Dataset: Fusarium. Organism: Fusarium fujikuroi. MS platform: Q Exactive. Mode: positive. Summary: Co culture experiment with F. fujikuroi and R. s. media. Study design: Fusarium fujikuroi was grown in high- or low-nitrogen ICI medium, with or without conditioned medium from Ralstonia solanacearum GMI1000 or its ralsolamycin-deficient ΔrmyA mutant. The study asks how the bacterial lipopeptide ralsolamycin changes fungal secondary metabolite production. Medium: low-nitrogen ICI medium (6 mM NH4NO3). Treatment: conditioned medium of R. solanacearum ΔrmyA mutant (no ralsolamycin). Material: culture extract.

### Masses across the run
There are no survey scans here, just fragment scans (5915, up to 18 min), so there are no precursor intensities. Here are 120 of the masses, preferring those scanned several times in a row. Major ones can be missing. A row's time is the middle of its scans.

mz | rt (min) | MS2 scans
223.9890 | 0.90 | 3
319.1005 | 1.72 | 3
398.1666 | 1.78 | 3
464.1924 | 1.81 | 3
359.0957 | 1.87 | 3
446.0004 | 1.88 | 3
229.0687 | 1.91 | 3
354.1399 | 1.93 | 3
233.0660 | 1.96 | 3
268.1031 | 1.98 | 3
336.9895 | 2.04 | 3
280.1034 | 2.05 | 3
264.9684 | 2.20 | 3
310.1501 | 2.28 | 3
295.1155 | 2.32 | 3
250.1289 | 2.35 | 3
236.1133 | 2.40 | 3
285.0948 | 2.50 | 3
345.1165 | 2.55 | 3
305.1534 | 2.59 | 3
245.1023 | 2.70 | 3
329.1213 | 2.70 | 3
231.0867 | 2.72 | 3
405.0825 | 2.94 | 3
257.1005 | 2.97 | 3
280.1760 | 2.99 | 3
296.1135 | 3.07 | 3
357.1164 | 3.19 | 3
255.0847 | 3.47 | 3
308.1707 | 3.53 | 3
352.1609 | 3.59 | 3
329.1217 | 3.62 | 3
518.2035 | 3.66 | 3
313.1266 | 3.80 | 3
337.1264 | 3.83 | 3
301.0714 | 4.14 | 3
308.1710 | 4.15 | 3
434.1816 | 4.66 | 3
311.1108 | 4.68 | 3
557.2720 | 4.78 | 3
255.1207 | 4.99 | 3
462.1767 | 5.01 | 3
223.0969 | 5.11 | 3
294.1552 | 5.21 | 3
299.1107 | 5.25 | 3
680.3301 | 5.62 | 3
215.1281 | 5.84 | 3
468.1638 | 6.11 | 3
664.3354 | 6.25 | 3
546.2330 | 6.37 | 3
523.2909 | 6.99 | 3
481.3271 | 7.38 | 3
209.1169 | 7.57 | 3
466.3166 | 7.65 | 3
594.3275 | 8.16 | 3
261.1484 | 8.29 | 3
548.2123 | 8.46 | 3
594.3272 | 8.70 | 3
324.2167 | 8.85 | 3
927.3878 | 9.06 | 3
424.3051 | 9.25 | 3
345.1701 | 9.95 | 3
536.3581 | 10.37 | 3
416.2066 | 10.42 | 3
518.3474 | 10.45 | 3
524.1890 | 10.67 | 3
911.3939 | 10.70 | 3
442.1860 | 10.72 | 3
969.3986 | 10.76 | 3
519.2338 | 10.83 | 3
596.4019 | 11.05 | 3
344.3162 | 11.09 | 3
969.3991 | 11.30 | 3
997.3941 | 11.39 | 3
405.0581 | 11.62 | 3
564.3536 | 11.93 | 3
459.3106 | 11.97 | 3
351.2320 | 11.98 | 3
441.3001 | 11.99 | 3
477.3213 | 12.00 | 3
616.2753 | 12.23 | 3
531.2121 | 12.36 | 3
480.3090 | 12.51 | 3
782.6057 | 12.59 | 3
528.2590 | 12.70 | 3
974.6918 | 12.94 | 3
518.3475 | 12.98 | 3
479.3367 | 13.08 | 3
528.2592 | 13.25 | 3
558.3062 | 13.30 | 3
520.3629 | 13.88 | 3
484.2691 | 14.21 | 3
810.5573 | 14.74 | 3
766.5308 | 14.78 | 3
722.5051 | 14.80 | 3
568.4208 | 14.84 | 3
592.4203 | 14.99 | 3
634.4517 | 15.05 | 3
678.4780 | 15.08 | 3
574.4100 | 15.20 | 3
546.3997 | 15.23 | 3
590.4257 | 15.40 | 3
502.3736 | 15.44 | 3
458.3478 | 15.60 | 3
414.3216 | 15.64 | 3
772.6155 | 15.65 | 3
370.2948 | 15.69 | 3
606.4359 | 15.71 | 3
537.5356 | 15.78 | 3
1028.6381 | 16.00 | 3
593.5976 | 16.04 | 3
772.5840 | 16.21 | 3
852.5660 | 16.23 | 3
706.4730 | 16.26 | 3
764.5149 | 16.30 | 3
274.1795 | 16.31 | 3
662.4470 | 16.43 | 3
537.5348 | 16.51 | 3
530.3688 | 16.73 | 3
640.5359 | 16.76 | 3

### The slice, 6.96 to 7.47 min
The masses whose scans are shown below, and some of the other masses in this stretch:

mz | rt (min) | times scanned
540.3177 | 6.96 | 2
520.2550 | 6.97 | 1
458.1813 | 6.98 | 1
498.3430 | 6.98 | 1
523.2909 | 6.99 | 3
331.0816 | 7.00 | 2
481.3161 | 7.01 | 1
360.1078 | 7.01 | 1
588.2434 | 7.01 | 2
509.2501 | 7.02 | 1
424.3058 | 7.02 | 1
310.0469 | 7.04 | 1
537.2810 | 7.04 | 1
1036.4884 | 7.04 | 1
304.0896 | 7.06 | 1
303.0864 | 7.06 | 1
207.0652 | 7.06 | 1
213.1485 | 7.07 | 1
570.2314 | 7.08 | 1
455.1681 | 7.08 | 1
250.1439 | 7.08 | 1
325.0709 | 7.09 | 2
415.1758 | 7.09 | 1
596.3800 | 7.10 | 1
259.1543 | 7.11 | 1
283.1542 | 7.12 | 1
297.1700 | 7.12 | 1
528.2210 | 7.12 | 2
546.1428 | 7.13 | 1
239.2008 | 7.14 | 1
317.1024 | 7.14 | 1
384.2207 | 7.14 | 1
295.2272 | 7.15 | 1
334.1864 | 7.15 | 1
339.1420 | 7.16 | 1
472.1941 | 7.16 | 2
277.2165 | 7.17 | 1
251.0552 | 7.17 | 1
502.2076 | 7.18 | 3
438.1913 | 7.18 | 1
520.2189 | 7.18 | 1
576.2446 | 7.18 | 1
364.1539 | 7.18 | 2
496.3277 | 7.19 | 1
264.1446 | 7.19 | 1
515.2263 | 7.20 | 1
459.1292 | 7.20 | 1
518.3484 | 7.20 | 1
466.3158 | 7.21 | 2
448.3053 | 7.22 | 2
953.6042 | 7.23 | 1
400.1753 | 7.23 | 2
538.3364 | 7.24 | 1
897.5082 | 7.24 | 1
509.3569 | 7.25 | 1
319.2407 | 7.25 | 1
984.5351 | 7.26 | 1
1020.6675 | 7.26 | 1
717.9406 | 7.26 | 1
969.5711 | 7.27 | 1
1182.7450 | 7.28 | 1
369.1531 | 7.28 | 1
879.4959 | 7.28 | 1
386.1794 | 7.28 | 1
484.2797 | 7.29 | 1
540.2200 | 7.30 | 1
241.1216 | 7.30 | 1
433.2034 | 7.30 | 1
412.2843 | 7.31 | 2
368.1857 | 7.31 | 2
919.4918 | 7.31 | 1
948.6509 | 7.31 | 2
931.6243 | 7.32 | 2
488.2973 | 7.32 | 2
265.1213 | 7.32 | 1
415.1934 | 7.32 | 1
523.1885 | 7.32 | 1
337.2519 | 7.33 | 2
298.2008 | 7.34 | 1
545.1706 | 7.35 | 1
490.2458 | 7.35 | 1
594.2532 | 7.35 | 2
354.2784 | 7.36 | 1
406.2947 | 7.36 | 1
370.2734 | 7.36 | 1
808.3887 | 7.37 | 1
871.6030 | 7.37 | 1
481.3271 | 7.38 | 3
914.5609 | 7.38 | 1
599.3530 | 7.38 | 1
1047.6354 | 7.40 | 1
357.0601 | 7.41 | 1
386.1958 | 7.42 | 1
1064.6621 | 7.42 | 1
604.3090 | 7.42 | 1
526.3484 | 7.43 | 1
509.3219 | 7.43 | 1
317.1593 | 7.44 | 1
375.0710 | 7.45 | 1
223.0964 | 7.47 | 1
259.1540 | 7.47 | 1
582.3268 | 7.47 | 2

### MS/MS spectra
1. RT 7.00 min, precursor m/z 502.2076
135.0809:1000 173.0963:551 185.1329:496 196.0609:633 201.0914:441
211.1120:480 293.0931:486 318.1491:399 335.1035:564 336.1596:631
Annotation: Tentative composition C26H32NO9+. This scan alone may not settle the call.
Peak assignments:
  135.0809 = C9H11O+
  173.0963 = C12H13O+
  185.1329 = C14H17+
  196.0609 = C9H10NO4+
  201.0914 = C13H13O2+
  211.1120 = C15H15O+
  318.1491 = C21H20NO2+
  336.1596 = C21H22NO3+

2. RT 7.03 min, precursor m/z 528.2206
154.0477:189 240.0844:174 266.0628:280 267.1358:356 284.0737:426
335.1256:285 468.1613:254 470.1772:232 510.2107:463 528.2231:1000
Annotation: C26H35NNaO9+; most likely C26H35NO9 as [M+Na]+. No structure assigned. This ion alone may not settle the call.
Peak assignments:
  154.0477 = C5H9NNaO3+
  240.0844 = C9H15NNaO5+
  267.1358 = C16H20NaO2+
  335.1256 = C19H20NaO4+
  510.2107 = C26H33NNaO8+
  528.2231 = precursor

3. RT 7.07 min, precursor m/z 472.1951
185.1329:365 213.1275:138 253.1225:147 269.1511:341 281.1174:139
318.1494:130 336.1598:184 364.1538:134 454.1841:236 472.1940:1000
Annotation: Candidate ion formulas, none certain: C23H31NNaO8+, score 0.23.

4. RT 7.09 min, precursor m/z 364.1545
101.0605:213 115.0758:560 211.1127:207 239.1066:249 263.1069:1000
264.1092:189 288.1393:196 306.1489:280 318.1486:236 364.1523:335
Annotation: Ion formula C22H22NO4+; adduct and structure open.
Peak assignments:
  101.0605 = C5H9O2+
  115.0758 = C6H11O2+
  211.1127 = C15H15O+
  239.1066 = C16H15O2+
  263.1069 = C18H15O2+
  288.1393 = C20H18NO+
  306.1489 = C20H20NO2+
  318.1486 = C21H20NO2+
  364.1523 = precursor

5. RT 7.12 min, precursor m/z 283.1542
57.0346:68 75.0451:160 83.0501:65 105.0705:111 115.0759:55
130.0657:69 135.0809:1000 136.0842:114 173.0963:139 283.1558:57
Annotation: C15H23O5+; most likely C15H22O5 as [M+H]+. No structure assigned.
Peak assignments:
  57.0346 = C3H5O+
  75.0451 = C3H7O2+
  83.0501 = C5H7O+
  105.0705 = C8H9+
  115.0759 = C6H11O2+
  135.0809 = C9H11O+
  173.0963 = C12H13O+
  283.1558 = precursor

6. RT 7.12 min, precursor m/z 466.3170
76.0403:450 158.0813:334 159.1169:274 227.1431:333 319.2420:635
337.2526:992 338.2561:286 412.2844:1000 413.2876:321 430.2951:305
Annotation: C26H43NO6, [M+H]+: glycocholic acid or an isomer (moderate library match). CC(CCC(=O)NCC(=O)O)C1CCC2C3C(O)CC4CC(O)CCC4(C)C3CC(O)C12C The spectrum does not separate it from glycohyocholic acid (CC(CCC(=O)NCC(=O)O)C1CCC2C3C(O)C(O)C4CC(O)CCC4(C)C3CCC12C). Compound class: Lipids and lipid-like molecules / Steroids and steroid derivatives.
Peak assignments:
  76.0403 = C2H6NO2+
  158.0813 = C7H12NO3+
  159.1169 = C12H15+
  227.1431 = C16H19O+
  319.2420 = C24H31+
  337.2526 = C24H33O+
  412.2844 = C26H38NO3+
  430.2951 = C26H40NO4+

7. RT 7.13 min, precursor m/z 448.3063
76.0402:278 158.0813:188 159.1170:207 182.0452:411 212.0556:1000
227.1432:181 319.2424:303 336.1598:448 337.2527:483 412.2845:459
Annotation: Ion formula C26H42NO5+; adduct and structure open. Class: Steroids and steroid derivatives.
Peak assignments:
  76.0402 = C2H6NO2+
  158.0813 = C7H12NO3+
  159.1170 = C12H15+
  182.0452 = C8H8NO4+
  212.0556 = C9H10NO5+
  227.1432 = C16H19O+
  319.2424 = C24H31+
  337.2527 = C24H33O+
  412.2845 = C26H38NO3+

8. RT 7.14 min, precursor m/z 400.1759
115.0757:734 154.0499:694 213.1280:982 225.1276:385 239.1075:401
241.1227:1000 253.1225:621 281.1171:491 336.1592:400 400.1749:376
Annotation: Ion formula C22H26NO6+; adduct and structure open.
Peak assignments:
  115.0757 = C6H11O2+
  154.0499 = C7H8NO3+
  213.1280 = C15H17O+
  225.1276 = C16H17O+
  239.1075 = C16H15O2+
  241.1227 = C16H17O2+
  253.1225 = C17H17O2+
  281.1171 = C18H17O3+
  336.1592 = C21H22NO3+
  400.1749 = precursor

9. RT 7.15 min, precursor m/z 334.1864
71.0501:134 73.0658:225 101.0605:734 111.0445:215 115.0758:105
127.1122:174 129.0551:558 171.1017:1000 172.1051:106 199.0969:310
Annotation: Candidate ion formulas, none certain: C15H28NO7+, score 0.51. If C15H28NO7+: fragments: 199.0969 C10H15O4+, 171.1017 C9H15O3+, 129.0551 C6H9O3+, 127.1122 C8H15O+, 115.0758 C6H11O2+, 111.0445 C6H7O2+, 101.0605 C5H9O2+, 73.0658 C4H9O+, 71.0501 C4H7O+.

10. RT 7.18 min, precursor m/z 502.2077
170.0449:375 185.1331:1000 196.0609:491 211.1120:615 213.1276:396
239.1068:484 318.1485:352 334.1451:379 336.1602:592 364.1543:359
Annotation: Candidate ion formulas, none certain: C26H32NO9+, score 0.63. If C26H32NO9+: fragment formulas: 364.1543 C22H22NO4+, 336.1602 C21H22NO3+, 334.1451 C21H20NO3+, 239.1068 C16H15O2+, 213.1276 C15H17O+, 211.1120 C15H15O+, 196.0609 C9H10NO4+, 185.1331 C14H17+, 170.0449 C7H8NO4+.

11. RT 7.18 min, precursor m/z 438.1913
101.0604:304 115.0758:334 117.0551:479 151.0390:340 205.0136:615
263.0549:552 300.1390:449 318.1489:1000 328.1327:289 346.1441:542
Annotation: Tentative composition C25H28NO6+.
Peak assignments:
  101.0604 = C5H9O2+
  115.0758 = C6H11O2+
  117.0551 = C5H9O3+
  151.0390 = C8H7O3+
  263.0549 = C13H11O6+
  300.1390 = C21H18NO+
  318.1489 = C21H20NO2+
  328.1327 = C19H20O5+•
  346.1441 = C22H20NO3+
Candidates for C25H27NO6 [M+H]+, with the chance of each:
  COC(=O)C1=C(C)N(c2ccc(OC)cc2)C(C)=C(C(=O)OC)C1c1ccc(OC)cc1: 0.14
  none of these: 0.86

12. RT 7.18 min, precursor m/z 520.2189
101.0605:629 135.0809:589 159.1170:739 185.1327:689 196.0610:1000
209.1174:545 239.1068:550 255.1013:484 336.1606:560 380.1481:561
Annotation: Low-mass fragments fit 159.1170 C12H15+, 135.0809 C9H11O+, 101.0605 C5H9O2+. Candidate ion formulas, none certain: C26H34NO10+, score 0.18.

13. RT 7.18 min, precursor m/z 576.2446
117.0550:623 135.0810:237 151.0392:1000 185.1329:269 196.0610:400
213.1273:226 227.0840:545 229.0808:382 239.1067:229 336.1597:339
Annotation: C29H38NO11+; most likely C29H37NO11 as [M+H]+. No structure assigned.
Peak assignments:
  117.0550 = C5H9O3+
  135.0810 = C9H11O+
  151.0392 = C8H7O3+
  185.1329 = C14H17+
  196.0610 = C9H10NO4+
  213.1273 = C15H17O+
  239.1067 = C16H15O2+
  336.1597 = C21H22NO3+

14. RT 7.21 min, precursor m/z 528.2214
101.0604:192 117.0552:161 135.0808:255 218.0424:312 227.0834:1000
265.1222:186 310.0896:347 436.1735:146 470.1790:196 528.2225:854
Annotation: C26H35NNaO9+; most likely C26H35NO9 as [M+Na]+. No structure assigned. This ion alone may not settle the call.
Peak assignments:
  101.0604 = C5H9O2+
  117.0552 = C5H9O3+
  135.0808 = C9H11O+
  218.0424 = C9H9NNaO4+
  265.1222 = C18H17O2+
  310.0896 = C12H17NNaO7+
  436.1735 = C23H27NNaO6+
  470.1790 = C23H29NNaO8+
  528.2225 = precursor

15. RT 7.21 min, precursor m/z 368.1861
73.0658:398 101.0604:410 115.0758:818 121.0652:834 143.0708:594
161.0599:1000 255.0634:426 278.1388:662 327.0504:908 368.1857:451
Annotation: Tentative composition C22H26NO4+.
Peak assignments:
  73.0658 = C4H9O+
  101.0604 = C5H9O2+
  115.0758 = C6H11O2+
  121.0652 = C8H9O+
  143.0708 = C7H11O3+
  161.0599 = C10H9O2+
  278.1388 = C15H20NO4+
  368.1857 = precursor

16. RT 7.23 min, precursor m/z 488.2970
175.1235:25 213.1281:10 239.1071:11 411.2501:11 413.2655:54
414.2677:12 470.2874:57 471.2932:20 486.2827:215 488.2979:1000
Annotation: Ion formula C26H43NNaO6+; adduct and structure open.

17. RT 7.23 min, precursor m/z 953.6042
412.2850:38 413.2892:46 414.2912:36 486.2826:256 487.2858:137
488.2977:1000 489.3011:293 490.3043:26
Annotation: Appears at about the same time as scan 6, and the two masses fit one molecule, C26H43NO6, as [M+H]+ there and [2M+Na]+ here. The ion is then C52H86N2NaO12+.
Peak assignments:
  413.2892 = C21H42NaO6+
  488.2977 = C35H38NO+

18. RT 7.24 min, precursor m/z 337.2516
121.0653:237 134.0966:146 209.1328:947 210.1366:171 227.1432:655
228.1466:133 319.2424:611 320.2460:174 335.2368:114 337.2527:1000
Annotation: Ion formula C24H33O+; adduct and structure open. Possibly formed in the source.
Peak assignments:
  121.0653 = C8H9O+
  209.1328 = C16H17+
  227.1432 = C16H19O+
  319.2424 = C24H31+
  337.2527 = precursor

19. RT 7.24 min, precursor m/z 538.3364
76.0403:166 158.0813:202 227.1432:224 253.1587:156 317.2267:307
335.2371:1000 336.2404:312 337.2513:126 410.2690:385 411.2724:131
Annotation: C29H48NO8+; most likely C29H47NO8 as [M+H]+. No structure assigned.

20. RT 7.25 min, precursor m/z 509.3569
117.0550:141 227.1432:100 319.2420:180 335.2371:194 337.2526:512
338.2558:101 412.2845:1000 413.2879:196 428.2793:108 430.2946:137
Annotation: Low-mass fragments fit 117.0550 C5H9O3+.

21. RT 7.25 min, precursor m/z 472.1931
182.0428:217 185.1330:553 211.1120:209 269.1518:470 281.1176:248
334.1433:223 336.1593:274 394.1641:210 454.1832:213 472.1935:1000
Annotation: Mass differences fit H2O to 454.1832. Candidate ion formulas, none certain: C23H31NNaO8+, score 0.16.

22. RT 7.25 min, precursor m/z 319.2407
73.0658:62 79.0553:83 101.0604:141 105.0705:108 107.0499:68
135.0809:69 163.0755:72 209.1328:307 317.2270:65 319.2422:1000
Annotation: Ion formula C24H31+; adduct and structure open. Possibly formed in the source.

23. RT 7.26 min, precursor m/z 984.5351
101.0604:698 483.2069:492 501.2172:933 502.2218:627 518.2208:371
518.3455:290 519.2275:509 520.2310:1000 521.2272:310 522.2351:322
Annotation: Low-mass fragments fit 101.0604 C5H9O2+.

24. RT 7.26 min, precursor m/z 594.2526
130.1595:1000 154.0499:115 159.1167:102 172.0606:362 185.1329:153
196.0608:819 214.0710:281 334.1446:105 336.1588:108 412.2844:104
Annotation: C29H40NO12+; most likely C29H39NO12 as [M+H]+. No structure assigned.
Peak assignments:
  130.1595 = C8H20N+
  154.0499 = C7H8NO3+
  159.1167 = C12H15+
  172.0606 = C7H10NO4+
  185.1329 = C14H17+
  196.0608 = C9H10NO4+
  214.0710 = C9H12NO5+
  336.1588 = C18H24O6+•

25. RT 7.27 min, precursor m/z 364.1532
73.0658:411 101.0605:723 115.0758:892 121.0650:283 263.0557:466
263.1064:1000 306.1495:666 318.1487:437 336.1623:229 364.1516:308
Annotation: Ion formula C22H22NO4+; adduct and structure open.
Peak assignments:
  73.0658 = C4H9O+
  101.0605 = C5H9O2+
  115.0758 = C6H11O2+
  121.0650 = C8H9O+
  306.1495 = C20H20NO2+
  318.1487 = C21H20NO2+
  364.1516 = precursor

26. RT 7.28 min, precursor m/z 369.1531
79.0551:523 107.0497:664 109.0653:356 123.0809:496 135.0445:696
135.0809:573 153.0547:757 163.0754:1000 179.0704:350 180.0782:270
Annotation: C18H25O8+; most likely C18H24O8 as [M+H]+. No structure assigned.
Peak assignments:
  79.0551 = C6H7+
  107.0497 = C7H7O+
  109.0653 = C7H9O+
  123.0809 = C8H11O+
  135.0445 = C8H7O2+
  135.0809 = C9H11O+
  153.0547 = C8H9O3+
  163.0754 = C10H11O2+
  179.0704 = C10H11O3+
  180.0782 = C10H12O3+•

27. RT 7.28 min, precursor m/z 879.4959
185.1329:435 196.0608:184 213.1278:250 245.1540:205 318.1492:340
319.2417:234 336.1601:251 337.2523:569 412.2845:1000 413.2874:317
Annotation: Unassigned.

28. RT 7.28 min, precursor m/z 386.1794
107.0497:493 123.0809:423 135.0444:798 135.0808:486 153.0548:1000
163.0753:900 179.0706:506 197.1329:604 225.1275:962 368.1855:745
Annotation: Elutes with scan 26, and together they fit one molecule, C18H24O8, as [M+H]+ there and [M+NH4]+ here. From this scan alone: Low-mass fragments fit 135.0808 C9H11O+, 123.0809 C8H11O+, 107.0497 C7H7O+. Candidate ion formulas, none certain: C18H28NO8+, score 0.14.

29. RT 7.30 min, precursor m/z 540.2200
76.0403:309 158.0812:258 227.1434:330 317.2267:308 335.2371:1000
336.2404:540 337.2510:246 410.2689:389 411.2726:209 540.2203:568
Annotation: Low-mass fragments fit 76.0403 C2H6NO2+.

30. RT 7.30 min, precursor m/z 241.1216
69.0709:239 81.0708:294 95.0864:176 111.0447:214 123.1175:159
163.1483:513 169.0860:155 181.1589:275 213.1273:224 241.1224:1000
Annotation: Tentative composition C16H17O2+. This scan alone may not settle the call.
Peak assignments:
  69.0709 = C5H9+
  81.0708 = C6H9+
  95.0864 = C7H11+
  111.0447 = C6H7O2+
  213.1273 = C15H17O+
  241.1224 = precursor

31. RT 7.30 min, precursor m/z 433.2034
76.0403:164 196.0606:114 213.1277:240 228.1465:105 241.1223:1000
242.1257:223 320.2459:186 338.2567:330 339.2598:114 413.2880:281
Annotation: Low-mass fragments fit 76.0403 C2H6NO2+.

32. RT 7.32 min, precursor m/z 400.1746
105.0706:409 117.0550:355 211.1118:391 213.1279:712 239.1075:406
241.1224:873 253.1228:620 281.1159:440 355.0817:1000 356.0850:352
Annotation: C22H26NO6+; most likely C22H25NO6 as [M+H]+. No structure assigned.
Peak assignments:
  105.0706 = C8H9+
  117.0550 = C5H9O3+
  211.1118 = C15H15O+
  213.1279 = C15H17O+
  239.1075 = C16H15O2+
  241.1224 = C16H17O2+
  253.1228 = C17H17O2+

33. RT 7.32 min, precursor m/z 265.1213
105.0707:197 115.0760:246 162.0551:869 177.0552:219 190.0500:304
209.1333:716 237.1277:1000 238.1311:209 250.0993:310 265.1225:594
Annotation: Mass differences fit CO to 237.1277. Candidate ion formulas, none certain: C10H21N2O4S+, score 0.69. Top candidate: [M+H]+ of C10H20N2O4S. If C10H21N2O4S+: peaks explained: 237.1277 C9H21N2O3S+, 209.1333 C8H21N2O2S+, 115.0760 C6H11O2+, 105.0707 C8H9+.

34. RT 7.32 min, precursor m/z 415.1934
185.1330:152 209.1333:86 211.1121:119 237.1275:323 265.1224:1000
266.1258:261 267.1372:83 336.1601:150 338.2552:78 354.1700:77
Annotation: Probably not a sample metabolite as such: calcium adduct ion, CaC18H35N2O4S+.

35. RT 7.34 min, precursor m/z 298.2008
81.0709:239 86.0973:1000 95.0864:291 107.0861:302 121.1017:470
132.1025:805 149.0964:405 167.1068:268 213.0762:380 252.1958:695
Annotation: C16H28NO4+; most likely C16H27NO4 as [M+H]+. No structure assigned. Class: Carboxylic acids and derivatives.
Peak assignments:
  81.0709 = C6H9+
  86.0973 = C5H12N+
  95.0864 = C7H11+
  107.0861 = C8H11+
  121.1017 = C9H13+
  132.1025 = C6H14NO2+
  149.0964 = C10H13O+
  167.1068 = C10H15O2+
  252.1958 = C15H26NO2+

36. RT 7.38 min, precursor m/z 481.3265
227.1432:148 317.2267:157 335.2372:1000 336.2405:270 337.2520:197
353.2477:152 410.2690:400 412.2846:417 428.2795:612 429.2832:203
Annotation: C26H45N2O6+; most likely C26H41NO6 as [M+NH4]+. No structure assigned. Class: Steroids and steroid derivatives.
Peak assignments:
  227.1432 = C16H19O+
  317.2267 = C24H29+
  335.2372 = C24H31O+
  353.2477 = C24H33O2+
  410.2690 = C26H36NO3+
  428.2795 = C26H38NO4+
Candidates for C26H41NO6 [M+NH4]+, with the chance of each:
  7-oxo-glycodeoxycholate, CC(CCC(=O)NCC(=O)O)C1CCC2C3C(=O)CC4CC(O)CCC4(C)C3CC(O)C12C: 0.31
  none of these: 0.69

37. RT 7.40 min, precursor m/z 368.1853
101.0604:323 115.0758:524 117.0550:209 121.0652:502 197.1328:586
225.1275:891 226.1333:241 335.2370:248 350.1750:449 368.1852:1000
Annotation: Ion formula C22H26NO4+; adduct and structure open.
Peak assignments:
  101.0604 = C5H9O2+
  115.0758 = C6H11O2+
  117.0550 = C5H9O3+
  121.0652 = C8H9O+
  197.1328 = C15H17+
  225.1275 = C16H17O+
  350.1750 = C22H24NO3+
  368.1852 = precursor

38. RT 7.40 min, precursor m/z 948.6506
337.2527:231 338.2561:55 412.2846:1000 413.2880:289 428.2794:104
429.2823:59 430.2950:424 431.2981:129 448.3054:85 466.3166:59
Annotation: Likely glycocholic acid, CC(CCC(=O)NCC(=O)O)C1CCC2C3C(O)CC4CC(O)CCC4(C)C3CC(O)C12C (C26H43NO6, [2M+NH4]+). Class: Steroids and steroid derivatives. This ion alone may not settle the call.
Peak assignments:
  412.2846 = C26H38NO3+
  428.2794 = C26H38NO4+
  430.2950 = C26H40NO4+
  466.3166 = C26H44NO6+

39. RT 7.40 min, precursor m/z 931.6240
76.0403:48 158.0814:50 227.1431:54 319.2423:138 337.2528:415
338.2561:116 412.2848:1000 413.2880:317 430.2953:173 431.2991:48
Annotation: Elutes with scan 38, and the two masses fit one molecule, C26H43NO6, as [2M+NH4]+ there and [2M+H]+ here. That would make the ion C52H87N2O12+.
Peak assignments:
  76.0403 = C2H6NO2+
  158.0814 = C7H12NO3+
  227.1431 = C16H19O+
  319.2423 = C24H31+
  337.2528 = C24H33O+
  412.2848 = C26H38NO3+
  430.2953 = C26H40NO4+

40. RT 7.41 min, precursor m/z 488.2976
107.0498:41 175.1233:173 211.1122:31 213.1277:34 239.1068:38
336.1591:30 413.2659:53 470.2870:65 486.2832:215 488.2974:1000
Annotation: Ion formula C26H43NNaO6+; adduct and structure open.

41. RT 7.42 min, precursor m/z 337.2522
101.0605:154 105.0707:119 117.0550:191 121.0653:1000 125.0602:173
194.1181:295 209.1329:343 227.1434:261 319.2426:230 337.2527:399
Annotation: Tentative composition C24H33O+. Possibly formed in the source.
Peak assignments:
  105.0707 = C8H9+
  121.0653 = C8H9O+
  209.1329 = C16H17+
  227.1434 = C16H19O+
  319.2426 = C24H31+
  337.2527 = precursor

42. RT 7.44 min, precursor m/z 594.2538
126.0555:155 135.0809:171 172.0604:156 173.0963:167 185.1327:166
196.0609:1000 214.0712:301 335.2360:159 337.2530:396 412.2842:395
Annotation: C29H40NO12+; most likely C29H39NO12 as [M+H]+. No structure assigned.
Peak assignments:
  126.0555 = C6H8NO2+
  135.0809 = C9H11O+
  172.0604 = C7H10NO4+
  173.0963 = C12H13O+
  185.1327 = C14H17+
  196.0609 = C9H10NO4+
  214.0712 = C9H12NO5+
  337.2530 = C24H33O+

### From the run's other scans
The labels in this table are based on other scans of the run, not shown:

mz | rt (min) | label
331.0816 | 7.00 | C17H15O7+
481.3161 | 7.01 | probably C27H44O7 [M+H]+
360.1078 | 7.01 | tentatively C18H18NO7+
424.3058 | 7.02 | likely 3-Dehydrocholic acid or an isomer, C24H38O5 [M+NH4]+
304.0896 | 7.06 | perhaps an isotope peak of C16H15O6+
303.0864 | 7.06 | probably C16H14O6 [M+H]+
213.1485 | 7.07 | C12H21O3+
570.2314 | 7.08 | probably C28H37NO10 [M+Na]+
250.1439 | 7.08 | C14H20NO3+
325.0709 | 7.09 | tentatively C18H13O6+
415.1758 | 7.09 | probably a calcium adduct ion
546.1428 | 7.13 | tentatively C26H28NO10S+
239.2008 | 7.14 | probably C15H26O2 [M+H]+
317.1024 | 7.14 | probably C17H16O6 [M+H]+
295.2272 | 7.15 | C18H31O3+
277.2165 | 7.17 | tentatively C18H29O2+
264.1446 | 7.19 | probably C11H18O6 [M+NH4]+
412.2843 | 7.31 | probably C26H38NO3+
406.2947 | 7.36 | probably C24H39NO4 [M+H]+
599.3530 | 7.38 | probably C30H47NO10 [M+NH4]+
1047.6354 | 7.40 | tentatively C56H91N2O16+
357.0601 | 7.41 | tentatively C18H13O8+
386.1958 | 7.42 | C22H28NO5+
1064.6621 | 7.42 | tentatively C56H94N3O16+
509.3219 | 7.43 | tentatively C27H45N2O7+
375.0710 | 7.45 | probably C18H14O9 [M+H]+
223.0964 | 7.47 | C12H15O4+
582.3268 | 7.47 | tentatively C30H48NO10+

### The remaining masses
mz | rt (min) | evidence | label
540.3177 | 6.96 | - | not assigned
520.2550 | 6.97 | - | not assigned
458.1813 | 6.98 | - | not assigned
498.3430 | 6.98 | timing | probably [M+NH4]+ of the molecule that gives 481.3161 (C27H44O7)
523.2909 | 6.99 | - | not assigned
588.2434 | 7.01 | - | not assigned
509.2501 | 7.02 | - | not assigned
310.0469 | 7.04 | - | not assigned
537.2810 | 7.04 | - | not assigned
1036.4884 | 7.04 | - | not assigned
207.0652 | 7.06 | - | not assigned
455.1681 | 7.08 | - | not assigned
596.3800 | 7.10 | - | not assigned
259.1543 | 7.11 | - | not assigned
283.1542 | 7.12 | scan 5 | probably C15H22O5 [M+H]+
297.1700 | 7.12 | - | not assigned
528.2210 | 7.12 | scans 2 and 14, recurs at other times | probably C26H35NO9 [M+Na]+ (perhaps background, or a peak's tail)
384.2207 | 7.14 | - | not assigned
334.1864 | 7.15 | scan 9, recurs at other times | not assigned (perhaps background, or a peak's tail)
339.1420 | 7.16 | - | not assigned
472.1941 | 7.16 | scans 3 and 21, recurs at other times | not assigned (perhaps background, or a peak's tail)
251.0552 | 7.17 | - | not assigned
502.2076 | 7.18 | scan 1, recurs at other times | tentatively C26H32NO9+ (perhaps background, or a peak's tail)
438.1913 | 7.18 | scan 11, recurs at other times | tentatively C25H28NO6+ (perhaps background, or a peak's tail)
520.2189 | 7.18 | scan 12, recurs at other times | not assigned (perhaps background, or a peak's tail)
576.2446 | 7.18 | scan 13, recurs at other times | probably C29H37NO11 [M+H]+ (perhaps background, or a peak's tail)
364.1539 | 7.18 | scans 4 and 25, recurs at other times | C22H22NO4+ (perhaps background, or a peak's tail)
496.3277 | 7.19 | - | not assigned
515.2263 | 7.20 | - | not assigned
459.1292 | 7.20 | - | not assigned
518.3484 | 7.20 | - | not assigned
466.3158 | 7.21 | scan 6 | tentatively glycocholic acid or an isomer, C26H43NO6 [M+H]+
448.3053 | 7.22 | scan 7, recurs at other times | C26H42NO5+ (perhaps background, or a peak's tail)
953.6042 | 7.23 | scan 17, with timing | probably [2M+Na]+ of the molecule that gives 466.3158 (tentatively glycocholic acid or an isomer)
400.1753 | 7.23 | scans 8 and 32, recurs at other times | probably C22H25NO6 [M+H]+ (perhaps background, or a peak's tail)
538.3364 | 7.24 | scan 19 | probably C29H47NO8 [M+H]+
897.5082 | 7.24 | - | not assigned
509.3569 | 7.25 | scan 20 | not assigned
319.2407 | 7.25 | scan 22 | probably C24H31+
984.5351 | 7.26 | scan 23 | not assigned
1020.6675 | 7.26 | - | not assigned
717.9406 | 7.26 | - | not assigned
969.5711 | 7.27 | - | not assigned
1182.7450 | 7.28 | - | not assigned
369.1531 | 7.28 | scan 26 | probably C18H24O8 [M+H]+
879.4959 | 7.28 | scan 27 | not assigned
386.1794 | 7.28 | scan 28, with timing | probably [M+NH4]+ of the molecule that gives 369.1531 (C18H24O8)
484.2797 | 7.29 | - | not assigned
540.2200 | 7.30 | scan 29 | not assigned
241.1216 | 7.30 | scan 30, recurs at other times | tentatively C16H17O2+ (perhaps background, or a peak's tail)
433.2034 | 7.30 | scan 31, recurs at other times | not assigned (perhaps background, or a peak's tail)
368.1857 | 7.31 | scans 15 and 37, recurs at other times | tentatively C22H26NO4+ (perhaps background, or a peak's tail)
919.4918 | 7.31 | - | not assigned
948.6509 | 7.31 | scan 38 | likely glycocholic acid, C26H43NO6 [2M+NH4]+
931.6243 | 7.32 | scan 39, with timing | probably [2M+H]+ of the molecule that gives 948.6509 (likely glycocholic acid)
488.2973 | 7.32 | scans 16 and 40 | probably C26H43NNaO6+
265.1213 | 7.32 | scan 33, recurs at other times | not assigned (perhaps background, or a peak's tail)
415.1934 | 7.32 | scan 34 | probably a calcium adduct ion
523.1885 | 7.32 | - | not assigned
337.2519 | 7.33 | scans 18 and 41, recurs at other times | probably C24H33O+ (perhaps background, or a peak's tail)
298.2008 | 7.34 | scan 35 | probably C16H27NO4 [M+H]+
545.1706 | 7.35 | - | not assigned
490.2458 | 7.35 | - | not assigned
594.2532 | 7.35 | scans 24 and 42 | probably C29H39NO12 [M+H]+
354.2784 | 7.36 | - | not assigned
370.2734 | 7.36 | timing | probably [M+H-2H2O]+ of the molecule that gives 406.2947 (C24H39NO4)
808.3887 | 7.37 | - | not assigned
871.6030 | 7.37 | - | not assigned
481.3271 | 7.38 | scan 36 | probably C26H41NO6 [M+NH4]+
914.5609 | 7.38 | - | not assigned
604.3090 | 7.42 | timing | probably [M+Na]+ of the molecule that gives 599.3530 (C30H47NO10)
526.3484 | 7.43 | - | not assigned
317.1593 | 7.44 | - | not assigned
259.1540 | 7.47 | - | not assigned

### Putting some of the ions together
- At 7.01 min, 2 masses probably come from one molecule, C27H44O7: 481.3161 [M+H]+ and 498.3430 [M+NH4]+.
- At 7.21 min, 2 masses probably come from one molecule, tentatively glycocholic acid or an isomer (C26H43NO6): 466.3158 [M+H]+ and 953.6042 [2M+Na]+.
- At 7.28 min, 2 masses probably come from one molecule, C18H24O8: 369.1531 [M+H]+ and 386.1794 [M+NH4]+.
- At 7.31 min, 2 masses probably come from one molecule, likely glycocholic acid (C26H43NO6): 948.6509 [2M+NH4]+ and 931.6243 [2M+H]+.
- At 7.36 min, 2 masses probably come from one molecule, C24H39NO4: 406.2947 [M+H]+ and 370.2734 [M+H-2H2O]+.
- At 7.38 min, 2 masses probably come from one molecule, C30H47NO10: 599.3530 [M+NH4]+ and 604.3090 [M+Na]+.